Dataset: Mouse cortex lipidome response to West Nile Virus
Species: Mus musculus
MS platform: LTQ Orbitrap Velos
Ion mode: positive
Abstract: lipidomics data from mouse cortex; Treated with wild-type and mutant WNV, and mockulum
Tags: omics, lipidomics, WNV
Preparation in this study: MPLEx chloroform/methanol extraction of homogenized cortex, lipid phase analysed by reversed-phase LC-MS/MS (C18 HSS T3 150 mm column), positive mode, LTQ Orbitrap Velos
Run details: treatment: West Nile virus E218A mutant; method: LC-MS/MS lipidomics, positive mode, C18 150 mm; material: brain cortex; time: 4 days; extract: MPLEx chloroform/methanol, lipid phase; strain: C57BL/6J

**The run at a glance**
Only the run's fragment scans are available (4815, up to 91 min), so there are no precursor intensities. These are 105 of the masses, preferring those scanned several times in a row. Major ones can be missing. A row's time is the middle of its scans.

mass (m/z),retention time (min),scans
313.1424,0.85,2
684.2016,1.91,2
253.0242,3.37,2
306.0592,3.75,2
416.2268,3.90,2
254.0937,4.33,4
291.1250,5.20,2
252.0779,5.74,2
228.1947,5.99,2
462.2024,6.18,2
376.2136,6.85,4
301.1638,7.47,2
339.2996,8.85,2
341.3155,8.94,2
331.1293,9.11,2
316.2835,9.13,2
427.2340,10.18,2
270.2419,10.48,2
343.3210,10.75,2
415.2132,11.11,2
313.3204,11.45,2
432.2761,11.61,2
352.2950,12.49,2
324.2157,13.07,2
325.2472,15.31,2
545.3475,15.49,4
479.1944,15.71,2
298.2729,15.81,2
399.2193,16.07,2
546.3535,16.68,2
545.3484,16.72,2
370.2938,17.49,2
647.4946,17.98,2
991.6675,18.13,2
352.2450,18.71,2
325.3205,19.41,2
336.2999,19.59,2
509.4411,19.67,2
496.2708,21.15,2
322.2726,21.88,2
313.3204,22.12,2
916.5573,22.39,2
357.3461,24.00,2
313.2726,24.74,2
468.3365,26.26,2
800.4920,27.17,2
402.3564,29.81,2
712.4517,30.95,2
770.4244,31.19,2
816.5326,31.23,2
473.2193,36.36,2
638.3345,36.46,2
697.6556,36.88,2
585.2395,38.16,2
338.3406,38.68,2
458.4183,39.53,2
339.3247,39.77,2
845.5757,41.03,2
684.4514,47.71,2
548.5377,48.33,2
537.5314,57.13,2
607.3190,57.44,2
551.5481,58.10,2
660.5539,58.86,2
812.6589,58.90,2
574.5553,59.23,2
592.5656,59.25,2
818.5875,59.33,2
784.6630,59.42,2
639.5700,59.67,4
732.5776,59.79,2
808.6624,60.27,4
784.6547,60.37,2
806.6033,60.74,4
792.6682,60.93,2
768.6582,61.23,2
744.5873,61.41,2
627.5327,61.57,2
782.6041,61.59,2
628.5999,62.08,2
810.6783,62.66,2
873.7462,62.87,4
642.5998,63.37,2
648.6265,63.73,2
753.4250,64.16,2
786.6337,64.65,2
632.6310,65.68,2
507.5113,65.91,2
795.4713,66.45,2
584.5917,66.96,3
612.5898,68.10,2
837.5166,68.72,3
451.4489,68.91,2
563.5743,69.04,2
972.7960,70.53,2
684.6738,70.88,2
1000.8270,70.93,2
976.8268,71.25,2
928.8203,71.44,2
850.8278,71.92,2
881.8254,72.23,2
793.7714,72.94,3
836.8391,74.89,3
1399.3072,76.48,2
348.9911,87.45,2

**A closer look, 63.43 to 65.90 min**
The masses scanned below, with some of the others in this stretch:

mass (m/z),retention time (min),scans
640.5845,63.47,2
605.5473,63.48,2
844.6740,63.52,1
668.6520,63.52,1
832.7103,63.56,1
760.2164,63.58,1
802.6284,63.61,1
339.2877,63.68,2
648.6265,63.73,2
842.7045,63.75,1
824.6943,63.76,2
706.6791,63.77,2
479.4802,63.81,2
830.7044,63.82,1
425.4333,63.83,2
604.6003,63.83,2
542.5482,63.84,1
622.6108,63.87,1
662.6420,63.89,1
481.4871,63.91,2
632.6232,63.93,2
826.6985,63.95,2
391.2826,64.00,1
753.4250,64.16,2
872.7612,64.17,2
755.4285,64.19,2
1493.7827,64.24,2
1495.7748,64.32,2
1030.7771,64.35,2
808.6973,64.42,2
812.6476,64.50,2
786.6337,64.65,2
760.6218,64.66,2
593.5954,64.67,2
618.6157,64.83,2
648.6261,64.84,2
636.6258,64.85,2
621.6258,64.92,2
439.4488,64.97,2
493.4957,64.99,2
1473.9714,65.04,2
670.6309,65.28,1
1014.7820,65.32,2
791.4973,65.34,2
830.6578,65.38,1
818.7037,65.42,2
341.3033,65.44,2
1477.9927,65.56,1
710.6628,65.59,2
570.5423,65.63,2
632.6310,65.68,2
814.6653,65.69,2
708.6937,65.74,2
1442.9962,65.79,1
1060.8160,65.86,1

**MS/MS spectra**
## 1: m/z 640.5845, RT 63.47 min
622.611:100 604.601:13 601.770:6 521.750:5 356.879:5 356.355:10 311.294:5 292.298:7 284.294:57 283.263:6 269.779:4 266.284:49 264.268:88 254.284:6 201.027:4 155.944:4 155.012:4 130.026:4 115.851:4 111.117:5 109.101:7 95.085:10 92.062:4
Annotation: Tentative composition C39H78NO5+. Likely class: Sphingolipids.
Peak formulas, by exact mass:
m/z 95.085 C7H11+
m/z 109.101 C8H13+
m/z 111.117 C8H15+
m/z 254.284 C17H36N+
m/z 264.268 C18H34N+
m/z 266.284 C18H36N+
m/z 283.263 C18H35O2+
m/z 284.294 C18H38NO+
m/z 292.298 C20H38N+
m/z 311.294 C20H39O2+

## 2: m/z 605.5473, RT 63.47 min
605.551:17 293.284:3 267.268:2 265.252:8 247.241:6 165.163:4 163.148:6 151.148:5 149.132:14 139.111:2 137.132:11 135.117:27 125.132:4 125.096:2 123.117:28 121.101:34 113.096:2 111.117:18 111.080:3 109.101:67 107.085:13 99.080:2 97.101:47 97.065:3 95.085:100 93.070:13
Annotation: C39H73O4+; most likely C39H74O5 as [M+H-H2O]+. No structure assigned. Likely class: Glycerolipids.
Peak formulas, by exact mass:
m/z 93.070 C7H9+
m/z 95.085 C7H11+
m/z 97.101 C7H13+
m/z 107.085 C8H11+
m/z 109.101 C8H13+
m/z 111.117 C8H15+
m/z 121.101 C9H13+
m/z 123.117 C9H15+
m/z 135.117 C10H15+
m/z 137.132 C10H17+
m/z 149.132 C11H17+
m/z 151.148 C11H19+
m/z 163.148 C12H19+
m/z 165.163 C12H21+
m/z 247.241 C18H31+
m/z 265.252 C18H33O+
m/z 605.551 C39H73O4+ (precursor)

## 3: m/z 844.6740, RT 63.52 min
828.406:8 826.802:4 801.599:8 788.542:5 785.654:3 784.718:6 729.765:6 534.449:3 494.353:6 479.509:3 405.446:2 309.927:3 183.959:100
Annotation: Tentative composition C48H95NO8P+. This scan alone may not settle the call.

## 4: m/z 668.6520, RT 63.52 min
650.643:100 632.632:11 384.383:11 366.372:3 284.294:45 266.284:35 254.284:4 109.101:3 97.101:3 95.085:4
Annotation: C42H86NO4+; most likely C42H85NO4 as [M+H]+. No structure assigned.
Peak formulas, by exact mass:
m/z 266.284 C18H36N+
m/z 284.294 C18H38NO+
m/z 384.383 C24H50NO2+
m/z 632.632 C42H82NO2+ (loss of 2 H2O)
m/z 650.643 C42H84NO3+ (loss of H2O)

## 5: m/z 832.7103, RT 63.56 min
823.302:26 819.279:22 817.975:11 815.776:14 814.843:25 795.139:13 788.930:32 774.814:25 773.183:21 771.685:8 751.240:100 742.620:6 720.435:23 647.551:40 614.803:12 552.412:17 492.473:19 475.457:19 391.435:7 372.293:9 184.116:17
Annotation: Tentative composition C48H96NO9+. The selected precursor is its M+2 isotope peak.

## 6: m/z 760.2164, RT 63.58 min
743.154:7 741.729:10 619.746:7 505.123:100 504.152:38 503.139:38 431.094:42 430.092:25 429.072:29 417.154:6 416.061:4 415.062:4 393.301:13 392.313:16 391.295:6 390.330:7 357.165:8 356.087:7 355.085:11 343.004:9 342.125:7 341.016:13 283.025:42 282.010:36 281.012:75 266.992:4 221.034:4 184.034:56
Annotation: Likely siloxane background ion. This scan alone may not settle the call.

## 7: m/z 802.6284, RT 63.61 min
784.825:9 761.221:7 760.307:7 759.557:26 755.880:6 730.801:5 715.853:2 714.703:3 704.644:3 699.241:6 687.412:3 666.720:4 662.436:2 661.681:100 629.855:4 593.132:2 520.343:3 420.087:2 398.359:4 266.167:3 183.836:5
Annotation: Tentative composition C45H89NO8P+. This scan alone may not settle the call.

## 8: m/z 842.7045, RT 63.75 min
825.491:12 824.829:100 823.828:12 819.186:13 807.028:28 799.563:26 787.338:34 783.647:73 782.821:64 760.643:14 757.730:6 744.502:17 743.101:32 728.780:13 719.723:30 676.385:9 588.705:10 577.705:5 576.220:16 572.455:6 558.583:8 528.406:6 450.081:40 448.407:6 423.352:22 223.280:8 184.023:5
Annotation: Tentative composition C49H96NO9+. Another ion of the same compound would help confirm this.

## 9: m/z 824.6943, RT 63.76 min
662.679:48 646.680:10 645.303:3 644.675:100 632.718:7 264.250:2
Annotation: Composition C49H94NO8+; not identified further. This scan alone may not settle the call.

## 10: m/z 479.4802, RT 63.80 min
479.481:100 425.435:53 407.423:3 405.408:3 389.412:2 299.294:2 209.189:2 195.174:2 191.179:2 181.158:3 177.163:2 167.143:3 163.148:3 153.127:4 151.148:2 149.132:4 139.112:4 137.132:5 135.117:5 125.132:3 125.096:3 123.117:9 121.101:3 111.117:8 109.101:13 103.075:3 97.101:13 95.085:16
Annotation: Tentative composition C32H63O2+.
Peak formulas, by exact mass:
m/z 95.085 C7H11+
m/z 97.101 C7H13+
m/z 103.075 C5H11O2+
m/z 109.101 C8H13+
m/z 111.117 C8H15+
m/z 121.101 C9H13+
m/z 123.117 C9H15+
m/z 125.096 C8H13O+
m/z 125.132 C9H17+
m/z 135.117 C10H15+
m/z 137.132 C10H17+
m/z 139.112 C9H15O+
m/z 149.132 C11H17+
m/z 151.148 C11H19+
m/z 153.127 C10H17O+
m/z 163.148 C12H19+
m/z 167.143 C11H19O+
m/z 177.163 C13H21+
m/z 181.158 C12H21O+
m/z 405.408 C28H53O+ (loss of C4H10O)
m/z 407.423 C28H55O+ (loss of C4H8O)
m/z 425.435 C28H57O2+ (loss of C4H6)
m/z 479.481 C32H63O2+ (precursor)

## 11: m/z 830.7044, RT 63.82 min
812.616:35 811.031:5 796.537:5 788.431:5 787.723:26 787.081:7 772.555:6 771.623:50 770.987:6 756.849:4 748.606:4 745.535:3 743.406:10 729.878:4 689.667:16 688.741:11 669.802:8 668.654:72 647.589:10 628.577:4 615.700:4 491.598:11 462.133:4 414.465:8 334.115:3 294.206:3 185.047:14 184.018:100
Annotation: Tentative composition C48H96NO9+.

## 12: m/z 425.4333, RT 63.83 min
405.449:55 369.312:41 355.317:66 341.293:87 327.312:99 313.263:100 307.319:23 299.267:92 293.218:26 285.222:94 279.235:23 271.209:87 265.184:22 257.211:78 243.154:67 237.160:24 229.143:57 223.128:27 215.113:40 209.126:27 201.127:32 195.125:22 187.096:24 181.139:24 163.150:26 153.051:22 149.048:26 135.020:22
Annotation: Tentative composition C28H57O2+. Much of the strong signal is not assigned to this ion.

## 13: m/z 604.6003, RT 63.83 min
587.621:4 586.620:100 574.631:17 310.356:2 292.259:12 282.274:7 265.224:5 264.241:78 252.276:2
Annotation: Tentative composition C40H78NO2+. This scan alone may not settle the call. Much of the strong signal is not assigned to this ion.

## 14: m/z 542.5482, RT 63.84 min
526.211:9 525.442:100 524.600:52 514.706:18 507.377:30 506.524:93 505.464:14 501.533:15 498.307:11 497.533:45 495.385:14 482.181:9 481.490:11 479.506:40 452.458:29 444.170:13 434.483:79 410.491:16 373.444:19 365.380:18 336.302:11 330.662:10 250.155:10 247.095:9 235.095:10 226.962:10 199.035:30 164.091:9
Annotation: Tentative composition C34H72NO3+. This scan alone may not settle the call.

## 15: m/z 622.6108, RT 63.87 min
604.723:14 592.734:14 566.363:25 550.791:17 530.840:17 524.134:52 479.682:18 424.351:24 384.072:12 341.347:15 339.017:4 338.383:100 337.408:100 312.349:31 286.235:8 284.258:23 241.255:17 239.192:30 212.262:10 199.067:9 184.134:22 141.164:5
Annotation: Tentative composition C40H80NO3+. This scan alone may not settle the call. Much of the strong signal is not assigned to this ion.

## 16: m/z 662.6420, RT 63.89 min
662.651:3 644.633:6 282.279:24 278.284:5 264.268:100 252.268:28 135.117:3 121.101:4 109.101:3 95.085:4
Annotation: ceramide; Cer 18:1;O2/25:1; C43H83NO3; [M+H]+.
Peak formulas, by exact mass:
m/z 252.268 C17H34N+
m/z 264.268 C18H34N+
m/z 278.284 C19H36N+
m/z 282.279 C18H36NO+
m/z 644.633 C43H82NO2+ (loss of H2O)
m/z 662.651 C43H84NO3+ (precursor)

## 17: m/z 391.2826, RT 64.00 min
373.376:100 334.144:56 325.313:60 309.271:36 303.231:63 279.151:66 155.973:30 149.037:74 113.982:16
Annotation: Tentative composition C24H39O4+. This scan alone may not settle the call.

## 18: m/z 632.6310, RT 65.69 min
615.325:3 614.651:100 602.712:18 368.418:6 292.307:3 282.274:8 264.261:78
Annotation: Tentative composition C42H82NO2+. This scan alone may not settle the call. Much of the strong signal is not assigned to this ion.

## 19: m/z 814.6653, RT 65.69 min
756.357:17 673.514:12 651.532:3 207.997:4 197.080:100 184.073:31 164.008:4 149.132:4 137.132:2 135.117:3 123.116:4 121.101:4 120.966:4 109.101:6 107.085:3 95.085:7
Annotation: By mass alone: 109.101 C8H13+, 95.085 C7H11+.

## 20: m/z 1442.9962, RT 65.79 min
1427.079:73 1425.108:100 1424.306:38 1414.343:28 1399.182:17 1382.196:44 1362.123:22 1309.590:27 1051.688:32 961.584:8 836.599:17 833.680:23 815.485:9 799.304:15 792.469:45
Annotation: Tentative composition C79H146NO17P2+. This scan alone may not settle the call. Much of the strong signal is not assigned to this ion.

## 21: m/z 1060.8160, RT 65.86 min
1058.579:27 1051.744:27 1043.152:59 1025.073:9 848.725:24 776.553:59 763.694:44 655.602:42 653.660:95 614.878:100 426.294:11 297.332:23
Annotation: Tentative composition C63H113NO9P+. The selected precursor is its M+2 isotope peak.

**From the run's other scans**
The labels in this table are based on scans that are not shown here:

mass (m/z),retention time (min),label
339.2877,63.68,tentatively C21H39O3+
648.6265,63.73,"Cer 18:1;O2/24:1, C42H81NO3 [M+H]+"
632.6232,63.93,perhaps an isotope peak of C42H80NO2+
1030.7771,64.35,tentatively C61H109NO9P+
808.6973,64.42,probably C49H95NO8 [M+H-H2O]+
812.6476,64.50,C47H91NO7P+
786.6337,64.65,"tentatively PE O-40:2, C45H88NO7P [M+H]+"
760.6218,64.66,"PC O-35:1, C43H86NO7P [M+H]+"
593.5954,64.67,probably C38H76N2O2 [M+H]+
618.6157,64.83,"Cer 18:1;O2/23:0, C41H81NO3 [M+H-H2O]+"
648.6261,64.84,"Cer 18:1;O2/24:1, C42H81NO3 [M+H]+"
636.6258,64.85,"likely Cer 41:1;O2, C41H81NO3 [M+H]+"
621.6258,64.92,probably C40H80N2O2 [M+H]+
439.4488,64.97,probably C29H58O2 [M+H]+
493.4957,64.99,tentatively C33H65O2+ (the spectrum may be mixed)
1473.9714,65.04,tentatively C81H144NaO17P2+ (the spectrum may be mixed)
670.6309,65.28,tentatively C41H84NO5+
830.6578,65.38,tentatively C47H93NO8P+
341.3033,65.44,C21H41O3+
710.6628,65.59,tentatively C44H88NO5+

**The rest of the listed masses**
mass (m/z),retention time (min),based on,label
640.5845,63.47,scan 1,tentatively C39H78NO5+
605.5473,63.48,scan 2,probably C39H74O5 [M+H-H2O]+
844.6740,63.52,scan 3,tentatively C48H95NO8P+
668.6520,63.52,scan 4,probably C42H85NO4 [M+H]+
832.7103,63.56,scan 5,perhaps an isotope peak of C48H96NO9+
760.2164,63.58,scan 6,probably a siloxane background ion
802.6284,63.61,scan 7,tentatively C45H89NO8P+
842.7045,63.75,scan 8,tentatively C49H96NO9+
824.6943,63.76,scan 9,probably C49H94NO8+
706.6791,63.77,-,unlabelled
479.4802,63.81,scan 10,tentatively C32H63O2+
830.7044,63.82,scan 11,tentatively C48H96NO9+
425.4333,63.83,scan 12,tentatively C28H57O2+ (the spectrum may be mixed)
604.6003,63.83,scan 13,tentatively C40H78NO2+ (the spectrum may be mixed)
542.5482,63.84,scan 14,tentatively C34H72NO3+
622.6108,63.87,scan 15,tentatively C40H80NO3+ (the spectrum may be mixed)
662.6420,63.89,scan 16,"Cer 18:1;O2/25:1, C43H83NO3 [M+H]+"
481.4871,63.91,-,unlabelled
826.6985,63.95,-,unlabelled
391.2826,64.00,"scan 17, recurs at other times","tentatively C24H39O4+ (perhaps background, or a peak's tail)"
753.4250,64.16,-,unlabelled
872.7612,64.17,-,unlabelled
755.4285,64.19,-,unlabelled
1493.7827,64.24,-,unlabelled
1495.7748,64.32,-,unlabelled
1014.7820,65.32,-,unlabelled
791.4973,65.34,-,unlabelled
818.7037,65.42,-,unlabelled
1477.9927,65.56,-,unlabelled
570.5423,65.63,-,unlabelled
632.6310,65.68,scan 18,tentatively C42H82NO2+ (the spectrum may be mixed)
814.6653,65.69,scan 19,unlabelled
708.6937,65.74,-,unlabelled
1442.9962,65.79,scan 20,tentatively C79H146NO17P2+ (the spectrum may be mixed)
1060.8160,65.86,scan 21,perhaps an isotope peak of C63H113NO9P+